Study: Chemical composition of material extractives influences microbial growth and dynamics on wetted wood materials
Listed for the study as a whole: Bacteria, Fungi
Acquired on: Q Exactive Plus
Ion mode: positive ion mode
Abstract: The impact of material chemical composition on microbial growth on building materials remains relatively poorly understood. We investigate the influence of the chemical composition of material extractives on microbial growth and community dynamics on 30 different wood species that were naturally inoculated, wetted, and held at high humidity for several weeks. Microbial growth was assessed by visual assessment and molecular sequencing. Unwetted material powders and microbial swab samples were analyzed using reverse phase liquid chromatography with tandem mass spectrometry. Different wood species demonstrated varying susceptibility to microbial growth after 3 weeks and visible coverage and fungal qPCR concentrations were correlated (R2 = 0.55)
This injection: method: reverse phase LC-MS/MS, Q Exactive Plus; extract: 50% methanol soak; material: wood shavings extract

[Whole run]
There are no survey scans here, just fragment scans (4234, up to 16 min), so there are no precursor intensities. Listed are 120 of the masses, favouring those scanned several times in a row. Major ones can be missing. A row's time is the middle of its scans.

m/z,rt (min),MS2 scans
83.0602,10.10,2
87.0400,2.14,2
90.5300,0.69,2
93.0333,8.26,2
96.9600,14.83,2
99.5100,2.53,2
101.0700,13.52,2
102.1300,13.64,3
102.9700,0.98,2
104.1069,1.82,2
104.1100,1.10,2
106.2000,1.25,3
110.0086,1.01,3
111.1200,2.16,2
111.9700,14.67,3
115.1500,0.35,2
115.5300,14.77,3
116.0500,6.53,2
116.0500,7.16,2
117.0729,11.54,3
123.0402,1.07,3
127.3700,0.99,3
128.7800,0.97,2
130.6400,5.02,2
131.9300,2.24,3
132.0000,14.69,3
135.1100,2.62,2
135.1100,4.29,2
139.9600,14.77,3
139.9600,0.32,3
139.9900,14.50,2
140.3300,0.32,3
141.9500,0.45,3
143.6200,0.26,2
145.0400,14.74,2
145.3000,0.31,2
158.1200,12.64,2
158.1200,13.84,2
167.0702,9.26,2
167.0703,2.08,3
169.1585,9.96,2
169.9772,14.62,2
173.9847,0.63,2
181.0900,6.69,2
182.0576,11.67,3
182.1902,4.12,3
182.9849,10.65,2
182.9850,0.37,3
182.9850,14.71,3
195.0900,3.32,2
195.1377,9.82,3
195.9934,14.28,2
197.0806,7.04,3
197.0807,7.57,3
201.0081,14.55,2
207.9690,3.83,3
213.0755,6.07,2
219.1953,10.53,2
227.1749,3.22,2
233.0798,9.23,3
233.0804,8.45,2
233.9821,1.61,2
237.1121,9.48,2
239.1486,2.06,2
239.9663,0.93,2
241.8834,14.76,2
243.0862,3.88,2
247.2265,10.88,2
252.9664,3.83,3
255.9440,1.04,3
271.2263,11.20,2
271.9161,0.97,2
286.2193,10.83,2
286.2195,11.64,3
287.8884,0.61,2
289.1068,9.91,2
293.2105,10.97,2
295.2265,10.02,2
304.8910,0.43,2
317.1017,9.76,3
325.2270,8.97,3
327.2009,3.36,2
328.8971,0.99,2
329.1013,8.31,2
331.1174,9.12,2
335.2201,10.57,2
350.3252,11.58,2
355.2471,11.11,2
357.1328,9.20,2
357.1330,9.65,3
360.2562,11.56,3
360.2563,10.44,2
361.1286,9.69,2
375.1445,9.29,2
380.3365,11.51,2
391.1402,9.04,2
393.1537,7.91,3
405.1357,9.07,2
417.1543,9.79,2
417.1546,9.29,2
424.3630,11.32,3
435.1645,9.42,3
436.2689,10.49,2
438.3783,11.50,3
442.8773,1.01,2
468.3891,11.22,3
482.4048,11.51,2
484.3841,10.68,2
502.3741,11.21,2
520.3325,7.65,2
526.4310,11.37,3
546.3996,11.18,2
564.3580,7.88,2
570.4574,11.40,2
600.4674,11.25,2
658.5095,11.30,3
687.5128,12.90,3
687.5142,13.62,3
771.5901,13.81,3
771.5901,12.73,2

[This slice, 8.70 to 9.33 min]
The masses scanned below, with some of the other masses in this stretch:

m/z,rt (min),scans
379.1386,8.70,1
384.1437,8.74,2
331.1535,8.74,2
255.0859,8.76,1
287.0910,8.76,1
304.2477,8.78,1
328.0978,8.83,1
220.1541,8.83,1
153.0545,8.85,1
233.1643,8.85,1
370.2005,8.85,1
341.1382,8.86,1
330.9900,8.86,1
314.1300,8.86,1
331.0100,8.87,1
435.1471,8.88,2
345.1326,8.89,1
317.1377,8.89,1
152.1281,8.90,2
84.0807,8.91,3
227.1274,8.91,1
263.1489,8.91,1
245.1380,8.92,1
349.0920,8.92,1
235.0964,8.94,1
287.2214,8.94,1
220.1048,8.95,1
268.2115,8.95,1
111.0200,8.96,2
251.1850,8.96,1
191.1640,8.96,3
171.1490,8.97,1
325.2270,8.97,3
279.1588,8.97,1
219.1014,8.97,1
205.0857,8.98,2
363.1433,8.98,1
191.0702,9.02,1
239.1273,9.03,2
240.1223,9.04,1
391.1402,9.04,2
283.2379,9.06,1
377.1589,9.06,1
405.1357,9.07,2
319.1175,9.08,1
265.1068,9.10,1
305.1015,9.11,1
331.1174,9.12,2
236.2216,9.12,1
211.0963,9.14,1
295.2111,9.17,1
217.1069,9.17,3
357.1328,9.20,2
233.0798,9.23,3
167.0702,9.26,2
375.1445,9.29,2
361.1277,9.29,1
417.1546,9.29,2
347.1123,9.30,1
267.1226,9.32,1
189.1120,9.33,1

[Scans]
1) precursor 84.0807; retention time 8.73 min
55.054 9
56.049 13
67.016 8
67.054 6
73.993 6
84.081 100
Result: Ion C5H10N+, likely [M+H]+ of C5H9N; structure open. (p = 0.92).
Peaks:
  m/z 84.081 C5H10N+ (precursor)
  m/z 67.054 C5H7+ (loss of NH3)
  m/z 56.049 C3H6N+ (loss of C2H4)
  m/z 55.054 C4H7+ (loss of CH3N)
Candidates for C5H9N [M+H]+, with the chance of each:
  2-methyl-5-azabicyclo[2.1.0]pentane, CC1CC2NC12 28%
  2-methyl-1-azabicyclo[1.1.1]pentane, CC1C2CN1C2 14%
  (2-methylcyclopropyl)methanimine, CC1CC1C=N 13%
  1,2,3,6-Tetrahydropyridine, C1=CCNCC1 8%
  not listed 37%

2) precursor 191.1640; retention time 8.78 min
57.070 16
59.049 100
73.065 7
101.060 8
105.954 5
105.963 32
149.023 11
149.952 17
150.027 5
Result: Ion C10H23O3+, likely [M+H]+ of C10H22O3; structure open. (p = 0.92).
Peaks:
  m/z 101.060 C5H9O2+
  m/z 73.065 C4H9O+
  m/z 59.049 C3H7O+
  m/z 57.070 C4H9+
Candidates for C10H22O3 [M+H]+, with the chance of each:
  1-(1-butoxypropan-2-yloxy)propan-2-ol, CCCCOCC(C)OCC(C)O 20%
  2-(2-butoxypropoxy)propan-1-ol, CCCCOC(C)COC(C)CO 4%
  not listed 76%

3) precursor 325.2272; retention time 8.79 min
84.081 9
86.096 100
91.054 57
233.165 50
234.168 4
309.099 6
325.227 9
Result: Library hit: Denatonium; C21H29N2O; [M]+; CC[N+](CC)(CC(=O)Nc1c(C)cccc1C)Cc1ccccc1. Regioisomers cannot be ruled out by MS2. Class: Organic acids and derivatives > Carboxylic acids and derivatives.
Peaks:
  m/z 325.227 C21H29N2O+ (precursor)
  m/z 233.165 C14H21N2O+ (loss of C7H8)
  m/z 91.054 C7H7+ benzyl/tropylium
  m/z 86.096 C5H12N+
  m/z 84.081 C5H10N+

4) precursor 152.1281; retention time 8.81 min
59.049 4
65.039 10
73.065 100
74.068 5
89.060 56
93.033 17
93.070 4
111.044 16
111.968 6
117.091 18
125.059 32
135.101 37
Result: Ion C6H18NO3+, likely [M+NH4]+ of C6H14O3; structure open. (p = 0.99). Likely class: Organooxygen compounds.
Peaks:
  m/z 135.101 C6H15O3+ (loss of NH3)
  m/z 117.091 C6H13O2+ (loss of H2O + NH3)
  m/z 89.060 C4H9O2+
  m/z 73.065 C4H9O+
  m/z 65.039 C5H5+
  m/z 59.049 C3H7O+
Candidates for C6H14O3 [M+NH4]+, with the chance of each:
  2-(2-Ethoxyethoxy)ethanol, CCOCCOCCO 63%
  not listed 37%

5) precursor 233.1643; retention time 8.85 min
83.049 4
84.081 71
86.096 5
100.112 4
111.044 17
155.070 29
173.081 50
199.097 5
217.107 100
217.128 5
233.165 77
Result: Best ion formula, uncertain: C14H21N2O+. Much of the strong signal is not assigned to this ion.

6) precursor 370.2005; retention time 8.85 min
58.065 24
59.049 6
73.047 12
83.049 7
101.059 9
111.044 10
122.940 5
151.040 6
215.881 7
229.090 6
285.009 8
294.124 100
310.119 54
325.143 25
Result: The ion is C22H28NO4+. (p = 1.00). Likely class: 6,6a-secoaporphines.
Peaks:
  m/z 325.143 C20H21O4+ (loss of C2H7N)
  m/z 151.040 C8H7O3+
  m/z 111.044 C6H7O2+
  m/z 101.059 C5H9O2+
  m/z 83.049 C5H7O+
  m/z 59.049 C3H7O+
  m/z 58.065 C3H8N+
Candidates, with the chance of each:
  COc1cc2ccc3c(CCN(C)C)cc(OC)c(OC)c3c2cc1OC as [M+H]+ 7%
  N-Methylglaucine, COc1cc2c(cc1OC)-c1c(OC)c(OC)cc3c1C(C2)[N+](C)(C)CC3 as [M]+ 6%
  O,O'-Dimethylmagnoflorine, COc1ccc2c(c1OC)-c1c(OC)c(OC)cc3c1C(C2)[N+](C)(C)CC3 as [M]+ 4%
  not listed 83%

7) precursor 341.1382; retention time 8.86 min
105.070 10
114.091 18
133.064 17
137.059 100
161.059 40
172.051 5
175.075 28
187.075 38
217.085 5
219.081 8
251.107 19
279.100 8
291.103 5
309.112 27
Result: The ion is C20H21O5+. (p = 1.00).
Peaks:
  m/z 309.112 C19H17O4+ (loss of CH4O)
  m/z 291.103 C19H15O3+
  m/z 279.100 C18H15O3+ (loss of C2H6O2)
  m/z 251.107 C17H15O2+ (loss of C3H6O3)
  m/z 219.081 C16H11O+
  m/z 217.085 C13H13O3+
  m/z 187.075 C12H11O2+
  m/z 175.075 C11H11O2+
  m/z 161.059 C10H9O2+
  m/z 137.059 C8H9O2+
  m/z 133.064 C9H9O+
  m/z 105.070 C8H9+

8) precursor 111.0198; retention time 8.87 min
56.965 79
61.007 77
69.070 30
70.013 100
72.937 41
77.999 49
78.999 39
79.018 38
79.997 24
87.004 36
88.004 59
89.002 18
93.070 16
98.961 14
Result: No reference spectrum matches. No formula scored well.

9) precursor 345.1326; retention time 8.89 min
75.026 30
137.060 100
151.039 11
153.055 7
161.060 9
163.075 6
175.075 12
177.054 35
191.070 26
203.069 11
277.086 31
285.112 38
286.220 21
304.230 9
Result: The ion is C19H21O6+. (p = 0.99).
Peaks:
  m/z 285.112 C17H17O4+ (loss of C2H4O2)
  m/z 277.086 C18H13O3+
  m/z 203.069 C12H11O3+
  m/z 191.070 C11H11O3+
  m/z 177.054 C10H9O3+
  m/z 175.075 C11H11O2+
  m/z 163.075 C10H11O2+
  m/z 161.060 C10H9O2+
  m/z 153.055 C8H9O3+
  m/z 151.039 C8H7O3+
  m/z 137.060 C8H9O2+

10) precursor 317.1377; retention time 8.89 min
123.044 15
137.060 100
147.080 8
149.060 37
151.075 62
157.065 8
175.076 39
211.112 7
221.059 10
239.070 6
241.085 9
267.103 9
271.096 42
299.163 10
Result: Ion C18H21O5+, likely [M+H]+ of C18H20O5; structure open. (p = 0.93).
Peaks:
  m/z 271.096 C16H15O4+ (loss of C2H6O)
  m/z 267.103 C17H15O3+
  m/z 241.085 C15H13O3+ (loss of C3H8O2)
  m/z 239.070 C15H11O3+
  m/z 221.059 C15H9O2+
  m/z 211.112 C15H15O+
  m/z 175.076 C11H11O2+
  m/z 157.065 C11H9O+
  m/z 151.075 C9H11O2+
  m/z 149.060 C9H9O2+
  m/z 147.080 C10H11O+
  m/z 137.060 C8H9O2+
  m/z 123.044 C7H7O2+

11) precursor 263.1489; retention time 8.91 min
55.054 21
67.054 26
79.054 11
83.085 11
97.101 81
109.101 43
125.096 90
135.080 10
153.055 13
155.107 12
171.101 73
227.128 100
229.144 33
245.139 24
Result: A weak lead: MG 9:1;O2, C12H22O6, [M+H]+. (p = 0.50).
Peaks:
  m/z 245.139 C12H21O5+ (loss of H2O)
  m/z 227.128 C12H19O4+ (loss of 2 H2O)
  m/z 171.101 C9H15O3+ (loss of C3H8O3)
  m/z 155.107 C9H15O2+
  m/z 135.080 C9H11O+
  m/z 125.096 C8H13O+
  m/z 109.101 C8H13+
  m/z 97.101 C7H13+
  m/z 83.085 C6H11+
  m/z 79.054 C6H7+
  m/z 67.054 C5H7+
  m/z 55.054 C4H7+

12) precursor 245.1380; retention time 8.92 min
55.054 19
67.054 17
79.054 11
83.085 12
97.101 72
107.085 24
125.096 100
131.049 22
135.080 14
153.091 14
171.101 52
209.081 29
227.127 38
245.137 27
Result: Elutes with scan 11, and the two masses fit one molecule, C12H22O6, as [M+H]+ there and [M+H-H2O]+ here. That would make the ion C12H21O5+.
Peaks:
  m/z 245.137 C12H21O5+ (precursor)
  m/z 227.127 C12H19O4+ (loss of H2O)
  m/z 171.101 C9H15O3+ (loss of C3H6O2)
  m/z 153.091 C9H13O2+ (loss of C3H8O3)
  m/z 135.080 C9H11O+
  m/z 131.049 C9H7O+
  m/z 125.096 C8H13O+
  m/z 107.085 C8H11+
  m/z 97.101 C7H13+
  m/z 83.085 C6H11+
  m/z 79.054 C6H7+
  m/z 67.054 C5H7+
  m/z 55.054 C4H7+

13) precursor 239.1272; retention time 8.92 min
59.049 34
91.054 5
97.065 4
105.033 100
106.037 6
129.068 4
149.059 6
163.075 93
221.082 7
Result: Ion C13H19O4+, likely [M+H]+ of C13H18O4; structure open. (p = 0.97).
Peaks:
  m/z 163.075 C10H11O2+ (loss of C3H8O2)
  m/z 149.059 C9H9O2+ (loss of C4H10O2)
  m/z 129.068 C10H9+
  m/z 105.033 C7H5O+
  m/z 97.065 C6H9O+
  m/z 91.054 C7H7+
  m/z 59.049 C3H7O+
Candidates for C13H18O4 [M+H]+, with the chance of each:
  2-[2-(2-methoxyethoxy)ethoxy]-1-phenylethanone, COCCOCCOCC(=O)c1ccccc1 14%
  1-(2-hydroxypropoxy)propan-2-yl benzoate, CC(O)COCC(C)OC(=O)c1ccccc1 9%
  not listed 77%

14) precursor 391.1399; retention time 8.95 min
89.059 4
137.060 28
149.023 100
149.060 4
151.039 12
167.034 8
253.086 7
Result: Ion C20H23O8+, likely [M+H]+ of C20H22O8; structure open. (p = 0.96).
Peaks:
  m/z 253.086 C16H13O3+
  m/z 167.034 C8H7O4+
  m/z 151.039 C8H7O3+
  m/z 149.060 C9H9O2+
  m/z 149.023 C8H5O3+
  m/z 137.060 C8H9O2+
  m/z 89.059 C4H9O2+

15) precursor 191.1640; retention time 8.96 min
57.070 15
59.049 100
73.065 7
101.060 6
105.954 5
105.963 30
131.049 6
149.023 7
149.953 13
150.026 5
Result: Ion C10H23O3+, likely [M+H]+ of C10H22O3; structure open. (p = 0.92). Likely class: Organooxygen compounds.
Peaks:
  m/z 101.060 C5H9O2+
  m/z 73.065 C4H9O+
  m/z 59.049 C3H7O+
  m/z 57.070 C4H9+
Candidates for C10H22O3 [M+H]+, with the chance of each:
  1-(1-butoxypropan-2-yloxy)propan-2-ol, CCCCOCC(C)OCC(C)O 20%
  2-(2-butoxypropoxy)propan-1-ol, CCCCOC(C)COC(C)CO 4%
  not listed 76%

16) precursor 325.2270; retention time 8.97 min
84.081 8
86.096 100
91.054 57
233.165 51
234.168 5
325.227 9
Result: Level 2: Denatonium | C21H29N2O | [M]+ | CC[N+](CC)(CC(=O)Nc1c(C)cccc1C)Cc1ccccc1. Class: Organic acids and derivatives / Carboxylic acids and derivatives.
Peaks:
  m/z 325.227 C21H29N2O+ (precursor)
  m/z 233.165 C14H21N2O+ (loss of C7H8)
  m/z 91.054 C7H7+ benzyl/tropylium
  m/z 86.096 C5H12N+
  m/z 84.081 C5H10N+

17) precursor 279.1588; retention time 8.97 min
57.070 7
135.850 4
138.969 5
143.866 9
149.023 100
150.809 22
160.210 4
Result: Ion C16H23O4+, likely [M+H]+ of C16H22O4; structure open. (p = 0.97). Likely class: Benzene and substituted derivatives.
Peaks:
  m/z 149.023 C8H5O3+
  m/z 57.070 C4H9+

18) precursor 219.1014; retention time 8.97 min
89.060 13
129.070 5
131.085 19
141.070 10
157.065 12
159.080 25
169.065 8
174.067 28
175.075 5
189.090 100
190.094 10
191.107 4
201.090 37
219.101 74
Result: The ion is C13H15O3+. (p = 1.00).
Peaks:
  m/z 219.101 C13H15O3+ (precursor)
  m/z 201.090 C13H13O2+ (loss of H2O)
  m/z 191.107 C12H15O2+ (loss of CO)
  m/z 189.090 C12H13O2+ (loss of CH2O)
  m/z 175.075 C11H11O2+ (loss of C2H4O)
  m/z 169.065 C12H9O+
  m/z 159.080 C11H11O+ (loss of C2H4O2)
  m/z 157.065 C11H9O+ (loss of C2H6O2)
  m/z 141.070 C11H9+ (loss of C2H6O3)
  m/z 131.085 C10H11+ (loss of C3H4O3)
  m/z 129.070 C10H9+ (loss of C3H6O3)

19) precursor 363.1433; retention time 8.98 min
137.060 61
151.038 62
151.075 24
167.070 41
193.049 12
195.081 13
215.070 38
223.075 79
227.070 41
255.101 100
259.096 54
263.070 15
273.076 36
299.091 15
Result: Best ion formula, uncertain: C19H23O7+. (p = 0.60).
Peaks:
  m/z 299.091 C17H15O5+
  m/z 273.076 C15H13O5+ (loss of C4H10O2)
  m/z 263.070 C17H11O3+
  m/z 259.096 C15H15O4+
  m/z 255.101 C16H15O3+
  m/z 227.070 C14H11O3+
  m/z 215.070 C13H11O3+
  m/z 195.081 C14H11O+
  m/z 193.049 C10H9O4+
  m/z 167.070 C9H11O3+
  m/z 151.075 C9H11O2+
  m/z 151.038 C8H7O3+
  m/z 137.060 C8H9O2+

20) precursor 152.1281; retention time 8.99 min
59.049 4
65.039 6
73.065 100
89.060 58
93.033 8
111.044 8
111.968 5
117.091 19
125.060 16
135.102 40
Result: Ion C6H18NO3+, likely [M+NH4]+ of C6H14O3; structure open. (p = 0.99). Likely class: Organooxygen compounds.
Peaks:
  m/z 135.102 C6H15O3+ (loss of NH3)
  m/z 117.091 C6H13O2+ (loss of H2O + NH3)
  m/z 89.060 C4H9O2+
  m/z 73.065 C4H9O+
  m/z 65.039 C5H5+
  m/z 59.049 C3H7O+
Candidates for C6H14O3 [M+NH4]+, with the chance of each:
  2-(2-Ethoxyethoxy)ethanol, CCOCCOCCO 63%
  not listed 37%

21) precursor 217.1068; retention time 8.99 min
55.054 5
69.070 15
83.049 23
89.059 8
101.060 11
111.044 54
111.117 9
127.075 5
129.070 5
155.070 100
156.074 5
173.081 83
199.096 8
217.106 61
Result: The ion is C10H17O5+. (p = 0.99).
Peaks:
  m/z 217.106 C10H17O5+ (precursor)
  m/z 199.096 C10H15O4+ (loss of H2O)
  m/z 173.081 C8H13O4+ (loss of C2H4O)
  m/z 155.070 C8H11O3+ (loss of C2H6O2)
  m/z 127.075 C7H11O2+ (loss of C3H6O3)
  m/z 111.117 C8H15+
  m/z 111.044 C6H7O2+
  m/z 101.060 C5H9O2+
  m/z 89.059 C4H9O2+
  m/z 83.049 C5H7O+
  m/z 69.070 C5H9+
  m/z 55.054 C4H7+

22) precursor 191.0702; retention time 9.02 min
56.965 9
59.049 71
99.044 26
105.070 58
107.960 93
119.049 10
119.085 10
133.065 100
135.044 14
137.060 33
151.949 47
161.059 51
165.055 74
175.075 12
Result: The ion is C11H11O3+. (p = 1.00).
Peaks:
  m/z 165.055 C9H9O3+ (loss of C2H2)
  m/z 161.059 C10H9O2+ (loss of CH2O)
  m/z 137.060 C8H9O2+ (loss of C3H2O)
  m/z 135.044 C8H7O2+ (loss of C3H4O)
  m/z 133.065 C9H9O+ (loss of C2H2O2)
  m/z 119.085 C9H11+ (loss of C2O3)
  m/z 119.049 C8H7O+ (loss of C3H4O2)
  m/z 105.070 C8H9+ (loss of C3H2O3)
  m/z 99.044 C5H7O2+ (loss of C6H4O)
  m/z 59.049 C3H7O+

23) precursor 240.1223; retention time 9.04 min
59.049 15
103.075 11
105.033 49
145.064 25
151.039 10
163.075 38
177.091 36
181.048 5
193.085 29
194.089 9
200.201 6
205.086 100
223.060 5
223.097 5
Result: Ion C12H18NO4+, likely [M+NH4]+ of C12H14O4; structure open. (p = 0.99).
Peaks:
  m/z 223.097 C12H15O4+ (loss of NH3)
  m/z 205.086 C12H13O3+ (loss of H2O + NH3)
  m/z 193.085 C11H13O3+ (loss of CH5NO)
  m/z 181.048 C9H9O4+ (loss of C3H9N)
  m/z 177.091 C11H13O2+ (loss of CH5NO2)
  m/z 163.075 C10H11O2+ (loss of C2H7NO2)
  m/z 151.039 C8H7O3+ (loss of C4H11NO)
  m/z 145.064 C10H9O+
  m/z 105.033 C7H5O+
  m/z 103.075 C5H11O2+
  m/z 59.049 C3H7O+

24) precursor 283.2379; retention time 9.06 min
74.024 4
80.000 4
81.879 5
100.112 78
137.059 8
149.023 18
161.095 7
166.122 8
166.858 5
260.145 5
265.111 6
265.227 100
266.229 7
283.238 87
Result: Ion C16H31N2O2+, likely [M+H]+ of C16H30N2O2; structure open. (p = 0.82).
Peaks:
  m/z 283.238 C16H31N2O2+ (precursor)
  m/z 265.227 C16H29N2O+ (loss of H2O)
  m/z 166.122 C10H16NO+
  m/z 137.059 C8H9O2+
  m/z 100.112 C6H14N+
  m/z 74.024 C2H4NO2+
Candidates for C16H30N2O2 [M+H]+, with the chance of each:
  1,8-diazacyclooctadecane-9,18-dione, O=C1CCCCCCCCC(=O)NCCCCCCN1 45%
  not listed 55%

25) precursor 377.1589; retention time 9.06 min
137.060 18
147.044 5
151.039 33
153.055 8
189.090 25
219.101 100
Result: Ion C20H25O7+, likely [M+H]+ of C20H24O7; structure open. (p = 0.98).
Peaks:
  m/z 219.101 C13H15O3+
  m/z 189.090 C12H13O2+
  m/z 153.055 C8H9O3+
  m/z 151.039 C8H7O3+
  m/z 147.044 C9H7O2+
  m/z 137.060 C8H9O2+

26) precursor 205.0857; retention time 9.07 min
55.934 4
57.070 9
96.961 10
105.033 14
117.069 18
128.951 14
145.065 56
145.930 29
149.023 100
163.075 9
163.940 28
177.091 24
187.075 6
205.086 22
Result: The ion is C12H13O3+. (p = 0.98).
Peaks:
  m/z 205.086 C12H13O3+ (precursor)
  m/z 187.075 C12H11O2+ (loss of H2O)
  m/z 177.091 C11H13O2+ (loss of CO)
  m/z 163.075 C10H11O2+ (loss of C2H2O)
  m/z 149.023 C8H5O3+ (loss of C4H8)
  m/z 145.065 C10H9O+ (loss of C2H4O2)
  m/z 117.069 C9H9+ (loss of C3H4O3)
  m/z 105.033 C7H5O+
  m/z 57.070 C4H9+
Candidates, with the chance of each:
  Monobutyl phthalate, CCCCOC(=O)c1ccccc1C(=O)O as [M+H-H2O]+ 7%
  3-methoxy-6-phenyl-2,3-dihydropyran-4-one, COC1COC(c2ccccc2)=CC1=O as [M+H]+ 5%
  Diethyl phthalate, CCOC(=O)c1ccccc1C(=O)OCC as [M+H-H2O]+ 4%
  not listed 84%

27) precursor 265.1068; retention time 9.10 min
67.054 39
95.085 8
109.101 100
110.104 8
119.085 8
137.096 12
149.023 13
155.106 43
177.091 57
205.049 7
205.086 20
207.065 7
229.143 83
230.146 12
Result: Best ion formula, uncertain: C14H17O5+. (p = 0.64).
Peaks:
  m/z 207.065 C11H11O4+ (loss of C3H6O)
  m/z 205.086 C12H13O3+ (loss of C2H4O2)
  m/z 205.049 C11H9O4+ (loss of C3H8O)
  m/z 177.091 C11H13O2+ (loss of C3H4O3)
  m/z 149.023 C8H5O3+
  m/z 137.096 C9H13O+
  m/z 119.085 C9H11+
  m/z 109.101 C8H13+
  m/z 95.085 C7H11+
  m/z 67.054 C5H7+

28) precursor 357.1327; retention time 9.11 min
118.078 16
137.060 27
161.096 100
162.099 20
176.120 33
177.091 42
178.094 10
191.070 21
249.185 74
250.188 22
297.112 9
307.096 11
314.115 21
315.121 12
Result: The ion is C20H21O6+. (p = 0.94).
Peaks:
  m/z 315.121 C18H19O5+ (loss of C2H2O)
  m/z 307.096 C19H15O4+
  m/z 297.112 C18H17O4+ (loss of C2H4O2)
  m/z 191.070 C11H11O3+
  m/z 177.091 C11H13O2+
  m/z 161.096 C11H13O+
  m/z 137.060 C8H9O2+
Candidates, with the chance of each:
  Pluviatilol, COc1cc(C2OCC3C(c4ccc5c(c4)OCO5)OCC23)ccc1O as [M+H]+ 8%
  6-hydroxypinoresinol, COc1cc(C2OCC3C2COC3(O)c2ccc(O)c(OC)c2)ccc1O as [M+H-H2O]+ 4%
  Balanophonin, COc1cc(C2Oc3c(OC)cc(C=CC=O)cc3C2CO)ccc1O as [M+H]+ 4%
  not listed 84%

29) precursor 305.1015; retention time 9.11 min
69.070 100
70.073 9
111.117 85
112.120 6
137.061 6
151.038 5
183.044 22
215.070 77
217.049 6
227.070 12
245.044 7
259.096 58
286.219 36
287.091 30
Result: Ion C16H17O6+, likely [M+H]+ of C16H16O6; structure open. (p = 0.89).
Peaks:
  m/z 287.091 C16H15O5+ (loss of H2O)
  m/z 259.096 C15H15O4+ (loss of CH2O2)
  m/z 245.044 C13H9O5+ (loss of C3H8O)
  m/z 227.070 C14H11O3+ (loss of C2H6O3)
  m/z 217.049 C12H9O4+ (loss of C4H8O2)
  m/z 215.070 C13H11O3+ (loss of C3H6O3)
  m/z 183.044 C12H7O2+
  m/z 151.038 C8H7O3+
  m/z 137.061 C8H9O2+
  m/z 69.070 C5H9+

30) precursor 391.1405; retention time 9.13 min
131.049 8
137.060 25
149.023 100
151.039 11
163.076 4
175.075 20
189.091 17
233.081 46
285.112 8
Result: Ion C20H23O8+, likely [M+H]+ of C20H22O8; structure open. (p = 0.91).
Peaks:
  m/z 285.112 C17H17O4+
  m/z 233.081 C13H13O4+
  m/z 189.091 C12H13O2+
  m/z 175.075 C11H11O2+
  m/z 163.076 C10H11O2+
  m/z 151.039 C8H7O3+
  m/z 149.023 C8H5O3+
  m/z 137.060 C8H9O2+
  m/z 131.049 C9H7O+

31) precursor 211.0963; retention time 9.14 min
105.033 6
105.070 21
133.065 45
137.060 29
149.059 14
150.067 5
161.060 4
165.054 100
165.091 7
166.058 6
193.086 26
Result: Ion C11H15O4+, likely [M+H]+ of C11H14O4; structure open. (p = 0.99).
Peaks:
  m/z 193.086 C11H13O3+ (loss of H2O)
  m/z 165.091 C10H13O2+ (loss of CH2O2)
  m/z 165.054 C9H9O3+ (loss of C2H6O)
  m/z 161.060 C10H9O2+
  m/z 149.059 C9H9O2+ (loss of C2H6O2)
  m/z 137.060 C8H9O2+ (loss of C3H6O2)
  m/z 133.065 C9H9O+ (loss of C2H6O3)
  m/z 105.070 C8H9+
  m/z 105.033 C7H5O+

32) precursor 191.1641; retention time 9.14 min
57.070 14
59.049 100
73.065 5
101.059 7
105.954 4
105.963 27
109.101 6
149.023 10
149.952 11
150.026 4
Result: Ion C10H23O3+, likely [M+H]+ of C10H22O3; structure open. (p = 0.92). Likely class: Organooxygen compounds.
Peaks:
  m/z 109.101 C8H13+
  m/z 101.059 C5H9O2+
  m/z 73.065 C4H9O+
  m/z 59.049 C3H7O+
  m/z 57.070 C4H9+
Candidates for C10H22O3 [M+H]+, with the chance of each:
  1-(1-butoxypropan-2-yloxy)propan-2-ol, CCCCOCC(C)OCC(C)O 20%
  2-(2-butoxypropoxy)propan-1-ol, CCCCOC(C)COC(C)CO 4%
  not listed 76%

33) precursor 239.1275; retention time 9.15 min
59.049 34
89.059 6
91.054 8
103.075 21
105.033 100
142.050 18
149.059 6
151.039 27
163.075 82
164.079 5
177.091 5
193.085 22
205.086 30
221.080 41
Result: Ion C13H19O4+, likely [M+H]+ of C13H18O4; structure open. (p = 0.93).
Peaks:
  m/z 205.086 C12H13O3+
  m/z 193.085 C11H13O3+ (loss of C2H6O)
  m/z 177.091 C11H13O2+ (loss of C2H6O2)
  m/z 163.075 C10H11O2+ (loss of C3H8O2)
  m/z 151.039 C8H7O3+ (loss of C5H12O)
  m/z 149.059 C9H9O2+ (loss of C4H10O2)
  m/z 105.033 C7H5O+
  m/z 103.075 C5H11O2+
  m/z 91.054 C7H7+
  m/z 89.059 C4H9O2+
  m/z 59.049 C3H7O+
Candidates for C13H18O4 [M+H]+, with the chance of each:
  2-[2-(2-methoxyethoxy)ethoxy]-1-phenylethanone, COCCOCCOCC(=O)c1ccccc1 14%
  1-(2-hydroxypropoxy)propan-2-yl benzoate, CC(O)COCC(C)OC(=O)c1ccccc1 9%
  not listed 77%

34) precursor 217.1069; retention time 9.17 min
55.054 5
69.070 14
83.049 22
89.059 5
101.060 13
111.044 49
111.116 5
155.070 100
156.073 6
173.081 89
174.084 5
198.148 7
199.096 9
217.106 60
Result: The ion is C10H17O5+. (p = 0.99).
Peaks:
  m/z 217.106 C10H17O5+ (precursor)
  m/z 199.096 C10H15O4+ (loss of H2O)
  m/z 173.081 C8H13O4+ (loss of C2H4O)
  m/z 155.070 C8H11O3+ (loss of C2H6O2)
  m/z 111.116 C8H15+
  m/z 111.044 C6H7O2+
  m/z 101.060 C5H9O2+
  m/z 89.059 C4H9O2+
  m/z 83.049 C5H7O+
  m/z 69.070 C5H9+
  m/z 55.054 C4H7+

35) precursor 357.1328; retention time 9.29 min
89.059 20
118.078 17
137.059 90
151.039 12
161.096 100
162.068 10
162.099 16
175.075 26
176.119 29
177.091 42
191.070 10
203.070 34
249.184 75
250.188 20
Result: The ion is C20H21O6+. (p = 0.94).
Peaks:
  m/z 203.070 C12H11O3+
  m/z 191.070 C11H11O3+
  m/z 177.091 C11H13O2+
  m/z 175.075 C11H11O2+
  m/z 161.096 C11H13O+
  m/z 151.039 C8H7O3+
  m/z 137.059 C8H9O2+
  m/z 89.059 C4H9O2+
Candidates, with the chance of each:
  Pluviatilol, COc1cc(C2OCC3C(c4ccc5c(c4)OCO5)OCC23)ccc1O as [M+H]+ 8%
  6-hydroxypinoresinol, COc1cc(C2OCC3C2COC3(O)c2ccc(O)c(OC)c2)ccc1O as [M+H-H2O]+ 4%
  Balanophonin, COc1cc(C2Oc3c(OC)cc(C=CC=O)cc3C2CO)ccc1O as [M+H]+ 4%
  not listed 84%

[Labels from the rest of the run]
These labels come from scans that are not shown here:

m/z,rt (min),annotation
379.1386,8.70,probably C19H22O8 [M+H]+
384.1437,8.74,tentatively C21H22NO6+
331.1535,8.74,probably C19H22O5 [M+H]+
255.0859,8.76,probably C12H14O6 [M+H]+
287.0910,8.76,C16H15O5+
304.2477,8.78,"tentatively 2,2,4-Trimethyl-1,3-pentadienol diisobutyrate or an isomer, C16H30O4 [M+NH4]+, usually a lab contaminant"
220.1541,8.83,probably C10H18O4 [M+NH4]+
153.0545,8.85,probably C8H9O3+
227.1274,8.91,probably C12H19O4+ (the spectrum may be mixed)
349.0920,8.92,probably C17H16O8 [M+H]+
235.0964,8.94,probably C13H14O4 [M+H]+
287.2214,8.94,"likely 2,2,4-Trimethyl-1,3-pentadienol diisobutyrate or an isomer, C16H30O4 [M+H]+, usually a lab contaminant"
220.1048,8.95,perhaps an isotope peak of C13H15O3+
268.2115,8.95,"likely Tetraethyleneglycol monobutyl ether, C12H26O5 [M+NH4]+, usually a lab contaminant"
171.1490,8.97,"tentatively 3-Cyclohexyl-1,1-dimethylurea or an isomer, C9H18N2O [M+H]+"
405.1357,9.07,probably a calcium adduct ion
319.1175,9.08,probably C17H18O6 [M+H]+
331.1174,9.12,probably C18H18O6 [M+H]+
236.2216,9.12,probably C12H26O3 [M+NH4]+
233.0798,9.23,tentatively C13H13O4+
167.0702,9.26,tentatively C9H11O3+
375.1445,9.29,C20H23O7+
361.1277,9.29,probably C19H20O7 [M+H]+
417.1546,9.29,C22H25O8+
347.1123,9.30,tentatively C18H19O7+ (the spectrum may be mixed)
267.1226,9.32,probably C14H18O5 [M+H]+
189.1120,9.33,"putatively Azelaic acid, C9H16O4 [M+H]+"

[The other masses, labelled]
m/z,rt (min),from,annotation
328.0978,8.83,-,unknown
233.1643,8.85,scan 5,tentatively C14H21N2O+ (the spectrum may be mixed)
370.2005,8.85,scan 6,C22H28NO4+
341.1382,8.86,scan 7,C20H21O5+
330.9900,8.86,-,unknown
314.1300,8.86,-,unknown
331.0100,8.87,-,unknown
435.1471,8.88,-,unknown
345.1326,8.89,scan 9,C19H21O6+
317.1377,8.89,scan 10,probably C18H20O5 [M+H]+
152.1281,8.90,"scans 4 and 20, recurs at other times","probably C6H14O3 [M+NH4]+ (perhaps background, or a peak's tail)"
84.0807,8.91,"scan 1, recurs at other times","probably C5H9N [M+H]+ (perhaps background, or a peak's tail)"
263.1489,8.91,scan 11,"tentatively MG 9:1;O2, C12H22O6 [M+H]+"
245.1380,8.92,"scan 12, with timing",probably [M+H-H2O]+ of the molecule that gives 263.1489 (tentatively MG 9:1;O2)
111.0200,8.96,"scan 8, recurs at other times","unknown (perhaps background, or a peak's tail)"
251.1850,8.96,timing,"probably [M+H]+ of the molecule that gives 268.2115 (likely Tetraethyleneglycol monobutyl ether), usually a lab contaminant"
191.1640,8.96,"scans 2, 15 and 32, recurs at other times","probably C10H22O3 [M+H]+ (perhaps background, or a peak's tail)"
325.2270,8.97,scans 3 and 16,"putatively Denatonium, C21H29N2O [M]+, usually a lab contaminant"
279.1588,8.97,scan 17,probably C16H22O4 [M+H]+
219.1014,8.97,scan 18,C13H15O3+
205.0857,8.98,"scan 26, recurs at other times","C12H13O3+ (perhaps background, or a peak's tail)"
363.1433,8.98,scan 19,tentatively C19H23O7+
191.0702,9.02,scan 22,C11H11O3+
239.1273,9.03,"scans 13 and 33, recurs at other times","probably C13H18O4 [M+H]+ (perhaps background, or a peak's tail)"
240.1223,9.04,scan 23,probably C12H14O4 [M+NH4]+
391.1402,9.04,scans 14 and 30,probably C20H22O8 [M+H]+
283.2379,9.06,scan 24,probably C16H30N2O2 [M+H]+
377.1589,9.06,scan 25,probably C20H24O7 [M+H]+
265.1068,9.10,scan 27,tentatively C14H17O5+
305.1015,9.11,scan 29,probably C16H16O6 [M+H]+
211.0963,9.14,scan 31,probably C11H14O4 [M+H]+
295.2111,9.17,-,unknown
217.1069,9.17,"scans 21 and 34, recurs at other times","C10H17O5+ (perhaps background, or a peak's tail)"
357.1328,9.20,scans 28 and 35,C20H21O6+

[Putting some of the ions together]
- At 8.91 min, 2 masses probably come from one molecule, tentatively MG 9:1;O2 (C12H22O6): 263.1489 [M+H]+ and 245.1380 [M+H-H2O]+.
- At 8.95 min, 2 masses probably come from one molecule, likely Tetraethyleneglycol monobutyl ether (C12H26O5), usually a lab contaminant: 268.2115 [M+NH4]+ and 251.1850 [M+H]+.